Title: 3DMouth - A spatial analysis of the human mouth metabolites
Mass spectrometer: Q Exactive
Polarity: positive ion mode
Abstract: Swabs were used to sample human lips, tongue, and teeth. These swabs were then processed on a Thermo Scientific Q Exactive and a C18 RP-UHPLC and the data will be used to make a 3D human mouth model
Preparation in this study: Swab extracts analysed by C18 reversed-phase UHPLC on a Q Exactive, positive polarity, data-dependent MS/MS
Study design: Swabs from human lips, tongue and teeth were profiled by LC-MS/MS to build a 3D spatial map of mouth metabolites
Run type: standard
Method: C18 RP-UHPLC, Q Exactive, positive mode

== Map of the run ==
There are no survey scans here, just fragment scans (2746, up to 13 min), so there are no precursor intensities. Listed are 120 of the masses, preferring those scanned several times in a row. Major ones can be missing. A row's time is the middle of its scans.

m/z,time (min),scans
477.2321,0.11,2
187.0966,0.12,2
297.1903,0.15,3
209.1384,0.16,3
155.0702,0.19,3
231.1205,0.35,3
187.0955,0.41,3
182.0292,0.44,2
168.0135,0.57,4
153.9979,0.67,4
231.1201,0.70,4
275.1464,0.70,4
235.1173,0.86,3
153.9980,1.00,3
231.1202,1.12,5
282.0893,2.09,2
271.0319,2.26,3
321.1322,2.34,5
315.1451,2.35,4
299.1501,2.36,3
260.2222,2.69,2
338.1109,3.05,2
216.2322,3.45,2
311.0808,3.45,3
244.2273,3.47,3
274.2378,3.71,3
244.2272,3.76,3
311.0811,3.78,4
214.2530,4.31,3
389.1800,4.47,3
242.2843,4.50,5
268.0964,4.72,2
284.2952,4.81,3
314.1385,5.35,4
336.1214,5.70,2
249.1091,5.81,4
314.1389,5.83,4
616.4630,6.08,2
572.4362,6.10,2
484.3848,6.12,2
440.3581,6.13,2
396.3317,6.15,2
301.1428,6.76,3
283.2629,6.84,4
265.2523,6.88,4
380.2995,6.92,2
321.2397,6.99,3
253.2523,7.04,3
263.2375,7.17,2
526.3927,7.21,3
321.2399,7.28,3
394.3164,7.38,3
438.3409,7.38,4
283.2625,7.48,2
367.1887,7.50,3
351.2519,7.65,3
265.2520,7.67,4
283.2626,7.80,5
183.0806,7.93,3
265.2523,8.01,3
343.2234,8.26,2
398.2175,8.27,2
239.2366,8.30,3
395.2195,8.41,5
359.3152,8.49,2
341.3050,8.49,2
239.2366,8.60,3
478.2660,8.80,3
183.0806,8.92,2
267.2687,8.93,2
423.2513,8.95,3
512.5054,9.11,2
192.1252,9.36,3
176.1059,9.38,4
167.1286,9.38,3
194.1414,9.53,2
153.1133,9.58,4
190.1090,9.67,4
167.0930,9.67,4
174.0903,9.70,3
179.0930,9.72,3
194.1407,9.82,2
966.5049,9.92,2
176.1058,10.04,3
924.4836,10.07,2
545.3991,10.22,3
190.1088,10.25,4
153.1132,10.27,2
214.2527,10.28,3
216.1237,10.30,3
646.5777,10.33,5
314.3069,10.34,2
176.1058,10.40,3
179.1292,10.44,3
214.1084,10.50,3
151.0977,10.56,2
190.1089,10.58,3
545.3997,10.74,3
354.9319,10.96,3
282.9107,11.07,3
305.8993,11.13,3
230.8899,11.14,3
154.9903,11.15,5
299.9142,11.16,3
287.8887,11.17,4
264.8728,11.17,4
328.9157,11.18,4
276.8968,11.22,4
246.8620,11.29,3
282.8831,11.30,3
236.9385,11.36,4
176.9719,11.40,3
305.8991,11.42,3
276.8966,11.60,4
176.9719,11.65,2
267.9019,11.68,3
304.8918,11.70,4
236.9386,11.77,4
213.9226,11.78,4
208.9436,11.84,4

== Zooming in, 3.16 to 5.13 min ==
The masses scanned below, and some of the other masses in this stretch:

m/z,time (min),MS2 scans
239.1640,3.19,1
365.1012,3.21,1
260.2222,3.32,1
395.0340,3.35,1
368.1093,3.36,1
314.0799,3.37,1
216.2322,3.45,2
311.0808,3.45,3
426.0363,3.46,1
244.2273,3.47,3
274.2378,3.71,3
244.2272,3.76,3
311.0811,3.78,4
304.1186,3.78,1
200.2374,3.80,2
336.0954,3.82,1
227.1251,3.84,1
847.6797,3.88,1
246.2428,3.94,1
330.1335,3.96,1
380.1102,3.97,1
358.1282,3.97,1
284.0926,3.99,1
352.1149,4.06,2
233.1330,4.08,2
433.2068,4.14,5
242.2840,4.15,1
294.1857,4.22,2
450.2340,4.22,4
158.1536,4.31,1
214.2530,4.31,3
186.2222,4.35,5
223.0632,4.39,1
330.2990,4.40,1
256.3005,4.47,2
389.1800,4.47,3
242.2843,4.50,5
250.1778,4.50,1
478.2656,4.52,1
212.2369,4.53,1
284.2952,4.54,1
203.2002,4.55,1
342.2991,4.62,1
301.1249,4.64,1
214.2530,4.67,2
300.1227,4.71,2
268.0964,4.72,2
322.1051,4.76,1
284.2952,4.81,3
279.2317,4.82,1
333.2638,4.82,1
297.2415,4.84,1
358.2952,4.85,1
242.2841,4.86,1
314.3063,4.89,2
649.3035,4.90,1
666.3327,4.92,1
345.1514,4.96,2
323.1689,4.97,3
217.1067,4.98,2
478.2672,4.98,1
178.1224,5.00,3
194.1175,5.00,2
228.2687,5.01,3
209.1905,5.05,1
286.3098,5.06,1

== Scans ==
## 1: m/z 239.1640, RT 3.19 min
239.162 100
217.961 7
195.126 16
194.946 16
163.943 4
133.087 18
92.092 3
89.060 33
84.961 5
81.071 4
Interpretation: Low-mass fragments fit 89.060 C4H9O2+, 81.071 C6H9+. Often a marker: 89.060 (polyethylene glycol unit); isomers are possible.

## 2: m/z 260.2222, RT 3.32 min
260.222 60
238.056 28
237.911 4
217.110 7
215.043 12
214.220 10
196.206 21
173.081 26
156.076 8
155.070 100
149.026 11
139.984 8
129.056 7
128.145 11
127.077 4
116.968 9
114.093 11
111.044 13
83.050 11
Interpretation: C14H30NO3+; most likely C14H29NO3 as [M+H]+. No structure assigned. Some main peaks are unassigned, so the spectrum may be mixed.

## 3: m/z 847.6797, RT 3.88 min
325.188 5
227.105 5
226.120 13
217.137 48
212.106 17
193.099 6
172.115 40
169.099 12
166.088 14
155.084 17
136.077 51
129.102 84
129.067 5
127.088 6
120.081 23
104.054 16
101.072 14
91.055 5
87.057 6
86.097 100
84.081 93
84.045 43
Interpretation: Low-mass fragments fit 101.072 C4H9N2O+, 91.055 C7H7+, 87.057 C3H7N2O+, 86.097 C5H12N+, 84.081 C5H10N+, 84.045 C4H6NO+. Often a marker: 86.097 (leucine or isoleucine immonium), 84.081 (lysine or pipecolate immonium), 84.045 (glutamate or glutamine fragment); isomers are possible.

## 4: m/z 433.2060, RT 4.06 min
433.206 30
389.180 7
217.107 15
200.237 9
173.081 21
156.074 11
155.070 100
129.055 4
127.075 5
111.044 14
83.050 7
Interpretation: Tentatively 1,4,7,14,17,20-hexaoxacyclohexacosane-8,13,21,26-tetrone, O=C1CCCCC(=O)OCCOCCOC(=O)CCCCC(=O)OCCOCCO1 (C20H32O10, [M+H]+). Likely class: Carboxylic acids and derivatives.
Peaks:
- 83.050 = C5H7O+
- 111.044 = C6H7O2+
- 127.075 = C7H11O2+
- 129.055 = C6H9O3+
- 155.070 = C8H11O3+
- 173.081 = C8H13O4+
- 217.107 = C10H17O5+
- 389.180 = C18H29O9+ loss of C2H4O
- 433.206 = precursor
Chance of each structure for C20H32O10 [M+H]+:
- 67% 1,4,7,14,17,20-hexaoxacyclohexacosane-8,13,21,26-tetrone, O=C1CCCCC(=O)OCCOCCOC(=O)CCCCC(=O)OCCOCCO1
- 33% not listed

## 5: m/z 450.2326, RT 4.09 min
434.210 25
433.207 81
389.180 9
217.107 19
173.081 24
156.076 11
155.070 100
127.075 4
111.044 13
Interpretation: Likely 1,4,7,14,17,20-hexaoxacyclohexacosane-8,13,21,26-tetrone, O=C1CCCCC(=O)OCCOCCOC(=O)CCCCC(=O)OCCOCCO1 (C20H32O10, [M+NH4]+). Likely class: Carboxylic acids and derivatives.
Peaks:
- 111.044 = C6H7O2+
- 127.075 = C7H11O2+
- 155.070 = C8H11O3+
- 173.081 = C8H13O4+
- 217.107 = C10H17O5+
- 389.180 = C18H29O9+ loss of C2H7NO
- 433.207 = C20H33O10+ loss of NH3
Chance of each structure for C20H32O10 [M+NH4]+:
- 74% 1,4,7,14,17,20-hexaoxacyclohexacosane-8,13,21,26-tetrone, O=C1CCCCC(=O)OCCOCCOC(=O)CCCCC(=O)OCCOCCO1
- 26% not listed

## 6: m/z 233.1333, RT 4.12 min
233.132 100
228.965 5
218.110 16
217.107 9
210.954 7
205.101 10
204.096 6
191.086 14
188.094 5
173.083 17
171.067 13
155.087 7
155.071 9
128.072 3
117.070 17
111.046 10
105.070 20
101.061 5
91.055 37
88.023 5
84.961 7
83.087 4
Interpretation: Ion formula probably C18H17+. Possibly formed in the source.
Peaks:
- 83.087 = C6H11+
- 91.055 = C7H7+
- 105.070 = C8H9+
- 117.070 = C9H9+
- 155.087 = C12H11+ loss of C6H6
- 191.086 = C15H11+ loss of C3H6
- 205.101 = C16H13+ loss of C2H4
- 233.132 = precursor

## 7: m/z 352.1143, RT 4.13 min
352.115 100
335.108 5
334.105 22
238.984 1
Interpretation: The ion is C18H19NNaO5+. A better scan would help confirm this.
Peaks:
- 334.105 = C18H17NNaO4+ loss of H2O
- 352.115 = precursor

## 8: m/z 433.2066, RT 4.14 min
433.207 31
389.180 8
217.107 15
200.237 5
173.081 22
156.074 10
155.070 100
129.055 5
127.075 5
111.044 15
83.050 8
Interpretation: Tentatively 1,4,7,14,17,20-hexaoxacyclohexacosane-8,13,21,26-tetrone, O=C1CCCCC(=O)OCCOCCOC(=O)CCCCC(=O)OCCOCCO1 (C20H32O10, [M+H]+). Likely class: Carboxylic acids and derivatives.
Peaks:
- 83.050 = C5H7O+
- 111.044 = C6H7O2+
- 127.075 = C7H11O2+
- 129.055 = C6H9O3+
- 155.070 = C8H11O3+
- 173.081 = C8H13O4+
- 217.107 = C10H17O5+
- 389.180 = C18H29O9+ loss of C2H4O
- 433.207 = precursor
Chance of each structure for C20H32O10 [M+H]+:
- 67% 1,4,7,14,17,20-hexaoxacyclohexacosane-8,13,21,26-tetrone, O=C1CCCCC(=O)OCCOCCOC(=O)CCCCC(=O)OCCOCCO1
- 33% not listed

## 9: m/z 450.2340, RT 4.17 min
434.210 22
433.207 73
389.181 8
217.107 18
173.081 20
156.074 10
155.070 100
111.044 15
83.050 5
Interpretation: Likely 1,4,7,14,17,20-hexaoxacyclohexacosane-8,13,21,26-tetrone, O=C1CCCCC(=O)OCCOCCOC(=O)CCCCC(=O)OCCOCCO1 (C20H32O10, [M+NH4]+). Likely class: Carboxylic acids and derivatives.
Peaks:
- 83.050 = C5H7O+
- 111.044 = C6H7O2+
- 155.070 = C8H11O3+
- 173.081 = C8H13O4+
- 217.107 = C10H17O5+
- 389.181 = C18H29O9+ loss of C2H7NO
- 433.207 = C20H33O10+ loss of NH3
Chance of each structure for C20H32O10 [M+NH4]+:
- 74% 1,4,7,14,17,20-hexaoxacyclohexacosane-8,13,21,26-tetrone, O=C1CCCCC(=O)OCCOCCOC(=O)CCCCC(=O)OCCOCCO1
- 26% not listed

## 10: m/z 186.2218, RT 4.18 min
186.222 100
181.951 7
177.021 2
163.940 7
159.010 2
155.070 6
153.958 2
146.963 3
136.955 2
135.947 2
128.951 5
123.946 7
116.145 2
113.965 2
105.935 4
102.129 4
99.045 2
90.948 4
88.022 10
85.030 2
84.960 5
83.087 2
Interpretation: Ion formula probably C12H28N+. Possibly formed in the source.

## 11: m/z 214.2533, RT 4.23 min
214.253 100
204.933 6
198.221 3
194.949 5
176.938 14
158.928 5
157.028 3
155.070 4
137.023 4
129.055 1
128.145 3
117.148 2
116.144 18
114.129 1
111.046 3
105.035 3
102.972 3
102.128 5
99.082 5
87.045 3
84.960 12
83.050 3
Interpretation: Ion formula probably C14H32N+. A better scan would help confirm this.

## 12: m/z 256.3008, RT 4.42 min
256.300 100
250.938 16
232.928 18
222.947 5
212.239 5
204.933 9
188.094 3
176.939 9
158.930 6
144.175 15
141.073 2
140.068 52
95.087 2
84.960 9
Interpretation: Ion formula probably C17H38N+. This spectrum alone may not be enough to confirm it.

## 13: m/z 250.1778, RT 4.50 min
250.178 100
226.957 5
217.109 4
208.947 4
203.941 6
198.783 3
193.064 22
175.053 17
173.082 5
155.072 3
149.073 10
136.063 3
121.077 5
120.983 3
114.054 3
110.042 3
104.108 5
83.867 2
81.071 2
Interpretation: Low-mass fragments fit 104.108 C5H14NO+, 81.071 C6H9+. Often a marker: 104.108 (choline); isomers are possible.

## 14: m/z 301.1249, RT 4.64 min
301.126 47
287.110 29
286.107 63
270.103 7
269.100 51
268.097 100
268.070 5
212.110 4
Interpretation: Ion formula probably C17H18NO4+. What was isolated is the M+1 isotope of that ion.

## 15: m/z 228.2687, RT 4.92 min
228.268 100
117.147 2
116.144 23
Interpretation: The ion is C15H34N+. Likely class: Organonitrogen compounds.
Peaks:
- 116.144 = C7H18N+
- 228.268 = precursor

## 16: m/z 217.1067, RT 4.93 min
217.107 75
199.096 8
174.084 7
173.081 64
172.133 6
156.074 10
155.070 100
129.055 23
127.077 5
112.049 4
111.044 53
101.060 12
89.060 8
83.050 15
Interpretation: The ion is C10H17O5+.
Peaks:
- 83.050 = C5H7O+
- 89.060 = C4H9O2+
- 101.060 = C5H9O2+
- 111.044 = C6H7O2+
- 127.077 = C7H11O2+ loss of C3H6O3
- 129.055 = C6H9O3+ loss of C4H8O2
- 155.070 = C8H11O3+ loss of C2H6O2
- 173.081 = C8H13O4+ loss of C2H4O
- 199.096 = C10H15O4+ loss of H2O
- 217.107 = precursor

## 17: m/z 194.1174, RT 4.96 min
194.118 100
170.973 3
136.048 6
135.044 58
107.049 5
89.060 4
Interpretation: The ion is C11H16NO2+.
Peaks:
- 107.049 = C7H7O+ loss of C4H9NO
- 135.044 = C8H7O2+ loss of C3H9N
- 194.118 = precursor

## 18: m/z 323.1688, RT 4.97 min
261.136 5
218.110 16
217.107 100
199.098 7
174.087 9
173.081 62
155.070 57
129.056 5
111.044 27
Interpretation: The ion is C14H27O8+. Likely class: Fatty Acyls.
Peaks:
- 111.044 = C6H7O2+
- 129.056 = C6H9O3+
- 155.070 = C8H11O3+
- 173.081 = C8H13O4+
- 217.107 = C10H17O5+
- 261.136 = C12H21O6+ loss of C2H6O2

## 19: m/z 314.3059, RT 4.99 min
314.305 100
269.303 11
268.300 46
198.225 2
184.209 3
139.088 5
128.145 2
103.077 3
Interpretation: C19H40NO2+; most likely C19H39NO2 as [M+H]+. No structure assigned. Likely class: Carboxylic acids and derivatives.
Peaks:
- 103.077 = C5H11O2+
- 128.145 = C8H18N+
- 268.300 = C18H38N+ loss of CH2O2
- 314.305 = precursor

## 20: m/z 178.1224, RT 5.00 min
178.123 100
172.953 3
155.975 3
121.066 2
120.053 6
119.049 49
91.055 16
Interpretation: The ion is C11H16NO+.
Peaks:
- 91.055 = C7H7+ loss of C4H9NO
- 119.049 = C8H7O+ loss of C3H9N
- 121.066 = C8H9O+ loss of C3H7N
- 178.123 = precursor

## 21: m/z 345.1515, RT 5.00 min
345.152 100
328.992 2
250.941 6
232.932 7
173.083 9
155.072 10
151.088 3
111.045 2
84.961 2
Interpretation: The ion is C14H26NaO8+. Likely class: Fatty Acyls. Another ion of the same compound would help confirm this.
Peaks:
- 111.045 = C6H7O2+
- 155.072 = C8H11O3+
- 173.083 = C8H13O4+
- 345.152 = precursor

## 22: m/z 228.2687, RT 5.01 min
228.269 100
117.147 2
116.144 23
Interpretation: The ion is C15H34N+. Likely class: Organonitrogen compounds.
Peaks:
- 116.144 = C7H18N+
- 228.269 = precursor

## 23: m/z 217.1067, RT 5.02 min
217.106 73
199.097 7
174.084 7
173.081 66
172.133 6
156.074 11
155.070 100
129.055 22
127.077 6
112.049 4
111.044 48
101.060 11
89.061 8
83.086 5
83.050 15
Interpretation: The ion is C10H17O5+.
Peaks:
- 83.050 = C5H7O+
- 83.086 = C6H11+
- 89.061 = C4H9O2+
- 101.060 = C5H9O2+
- 111.044 = C6H7O2+
- 127.077 = C7H11O2+ loss of C3H6O3
- 129.055 = C6H9O3+ loss of C4H8O2
- 155.070 = C8H11O3+ loss of C2H6O2
- 173.081 = C8H13O4+ loss of C2H4O
- 199.097 = C10H15O4+ loss of H2O
- 217.106 = precursor

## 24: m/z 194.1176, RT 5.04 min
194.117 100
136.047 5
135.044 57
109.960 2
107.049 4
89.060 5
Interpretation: The ion is C11H16NO2+.
Peaks:
- 107.049 = C7H7O+ loss of C4H9NO
- 135.044 = C8H7O2+ loss of C3H9N
- 194.117 = precursor

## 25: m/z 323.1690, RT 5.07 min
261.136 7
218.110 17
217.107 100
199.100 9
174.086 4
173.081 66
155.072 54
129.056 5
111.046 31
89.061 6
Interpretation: The ion is C14H27O8+. Likely class: Fatty Acyls.
Peaks:
- 89.061 = C4H9O2+
- 111.046 = C6H7O2+
- 129.056 = C6H9O3+
- 155.072 = C8H11O3+
- 173.081 = C8H13O4+
- 217.107 = C10H17O5+
- 261.136 = C12H21O6+ loss of C2H6O2

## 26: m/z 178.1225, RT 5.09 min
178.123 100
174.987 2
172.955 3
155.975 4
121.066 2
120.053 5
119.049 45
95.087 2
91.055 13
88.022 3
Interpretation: The ion is C11H16NO+.
Peaks:
- 91.055 = C7H7+ loss of C4H9NO
- 95.087 = C7H11+ loss of C4H5NO
- 119.049 = C8H7O+ loss of C3H9N
- 121.066 = C8H9O+ loss of C3H7N
- 178.123 = precursor

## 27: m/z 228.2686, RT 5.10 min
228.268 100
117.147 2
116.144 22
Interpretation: The ion is C15H34N+. Likely class: Organonitrogen compounds.
Peaks:
- 116.144 = C7H18N+
- 228.268 = precursor

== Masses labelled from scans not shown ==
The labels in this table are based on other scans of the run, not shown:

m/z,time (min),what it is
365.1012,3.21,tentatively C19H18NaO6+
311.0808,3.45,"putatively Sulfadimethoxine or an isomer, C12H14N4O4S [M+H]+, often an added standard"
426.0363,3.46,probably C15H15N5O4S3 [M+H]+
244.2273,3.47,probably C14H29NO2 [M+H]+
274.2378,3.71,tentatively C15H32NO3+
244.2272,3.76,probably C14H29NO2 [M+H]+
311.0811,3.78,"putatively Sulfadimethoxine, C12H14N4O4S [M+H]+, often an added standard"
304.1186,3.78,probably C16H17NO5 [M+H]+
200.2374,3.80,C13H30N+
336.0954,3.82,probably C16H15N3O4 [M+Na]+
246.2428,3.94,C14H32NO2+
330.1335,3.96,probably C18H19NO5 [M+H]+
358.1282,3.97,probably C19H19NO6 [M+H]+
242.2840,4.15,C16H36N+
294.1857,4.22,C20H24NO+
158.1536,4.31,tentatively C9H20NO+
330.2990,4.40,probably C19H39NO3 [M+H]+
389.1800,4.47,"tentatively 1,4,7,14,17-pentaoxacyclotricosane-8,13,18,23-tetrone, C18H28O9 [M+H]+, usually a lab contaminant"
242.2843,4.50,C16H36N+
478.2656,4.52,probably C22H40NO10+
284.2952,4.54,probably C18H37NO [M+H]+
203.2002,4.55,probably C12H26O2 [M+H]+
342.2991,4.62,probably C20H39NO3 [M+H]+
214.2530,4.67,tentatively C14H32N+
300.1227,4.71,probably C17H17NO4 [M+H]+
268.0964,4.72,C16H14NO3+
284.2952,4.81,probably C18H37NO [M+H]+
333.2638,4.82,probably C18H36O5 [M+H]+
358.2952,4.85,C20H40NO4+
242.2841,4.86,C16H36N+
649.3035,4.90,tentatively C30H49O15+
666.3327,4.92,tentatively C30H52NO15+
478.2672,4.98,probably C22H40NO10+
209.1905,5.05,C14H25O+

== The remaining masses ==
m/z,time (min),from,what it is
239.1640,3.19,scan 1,unassigned
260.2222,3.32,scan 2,probably C14H29NO3 [M+H]+ (the spectrum may be mixed)
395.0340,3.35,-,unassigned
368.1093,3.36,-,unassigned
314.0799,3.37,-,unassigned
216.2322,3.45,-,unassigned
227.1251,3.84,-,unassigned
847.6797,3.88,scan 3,unassigned
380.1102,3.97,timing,probably [M+Na]+ of the molecule that gives 358.1282 (C19H19NO6)
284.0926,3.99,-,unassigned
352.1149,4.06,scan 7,probably C18H19NNaO5+
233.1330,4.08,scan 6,tentatively C18H17+
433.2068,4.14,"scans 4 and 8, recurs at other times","tentatively 1,4,7,14,17,20-hexaoxacyclohexacosane-8,13,21,26-tetrone, C20H32O10 [M+H]+, usually a lab contaminant (perhaps background, or a peak's tail)"
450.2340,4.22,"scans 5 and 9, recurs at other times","likely 1,4,7,14,17,20-hexaoxacyclohexacosane-8,13,21,26-tetrone, C20H32O10 [M+NH4]+, usually a lab contaminant (perhaps background, or a peak's tail)"
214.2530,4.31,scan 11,tentatively C14H32N+
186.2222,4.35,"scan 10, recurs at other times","tentatively C12H28N+ (perhaps background, or a peak's tail)"
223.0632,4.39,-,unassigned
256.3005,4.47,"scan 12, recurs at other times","tentatively C17H38N+ (perhaps background, or a peak's tail)"
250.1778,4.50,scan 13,unassigned
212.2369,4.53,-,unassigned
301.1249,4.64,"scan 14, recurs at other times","perhaps an isotope peak of C17H18NO4+ (perhaps background, or a peak's tail)"
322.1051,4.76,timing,probably [M+Na]+ of the molecule that gives 300.1227 (C17H17NO4)
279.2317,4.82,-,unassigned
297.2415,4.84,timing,probably [M+H-2H2O]+ of the molecule that gives 333.2638 (C18H36O5)
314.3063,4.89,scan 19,probably C19H39NO2 [M+H]+
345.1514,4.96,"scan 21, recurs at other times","probably C14H26NaO8+ (perhaps background, or a peak's tail)"
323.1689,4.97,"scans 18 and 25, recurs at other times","C14H27O8+ (perhaps background, or a peak's tail)"
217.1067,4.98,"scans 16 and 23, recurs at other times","C10H17O5+ (perhaps background, or a peak's tail)"
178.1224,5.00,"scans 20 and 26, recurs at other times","C11H16NO+ (perhaps background, or a peak's tail)"
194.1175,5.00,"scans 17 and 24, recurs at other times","C11H16NO2+ (perhaps background, or a peak's tail)"
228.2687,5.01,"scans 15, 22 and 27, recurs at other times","C15H34N+ (perhaps background, or a peak's tail)"
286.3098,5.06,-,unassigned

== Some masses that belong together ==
- At 3.97 min, 2 masses probably come from one molecule, C19H19NO6: 358.1282 [M+H]+ and 380.1102 [M+Na]+.
- At 4.71 min, 2 masses probably come from one molecule, C17H17NO4: 300.1227 [M+H]+ and 322.1051 [M+Na]+.
- At 4.82 min, 2 masses probably come from one molecule, C18H36O5: 333.2638 [M+H]+ and 297.2415 [M+H-2H2O]+.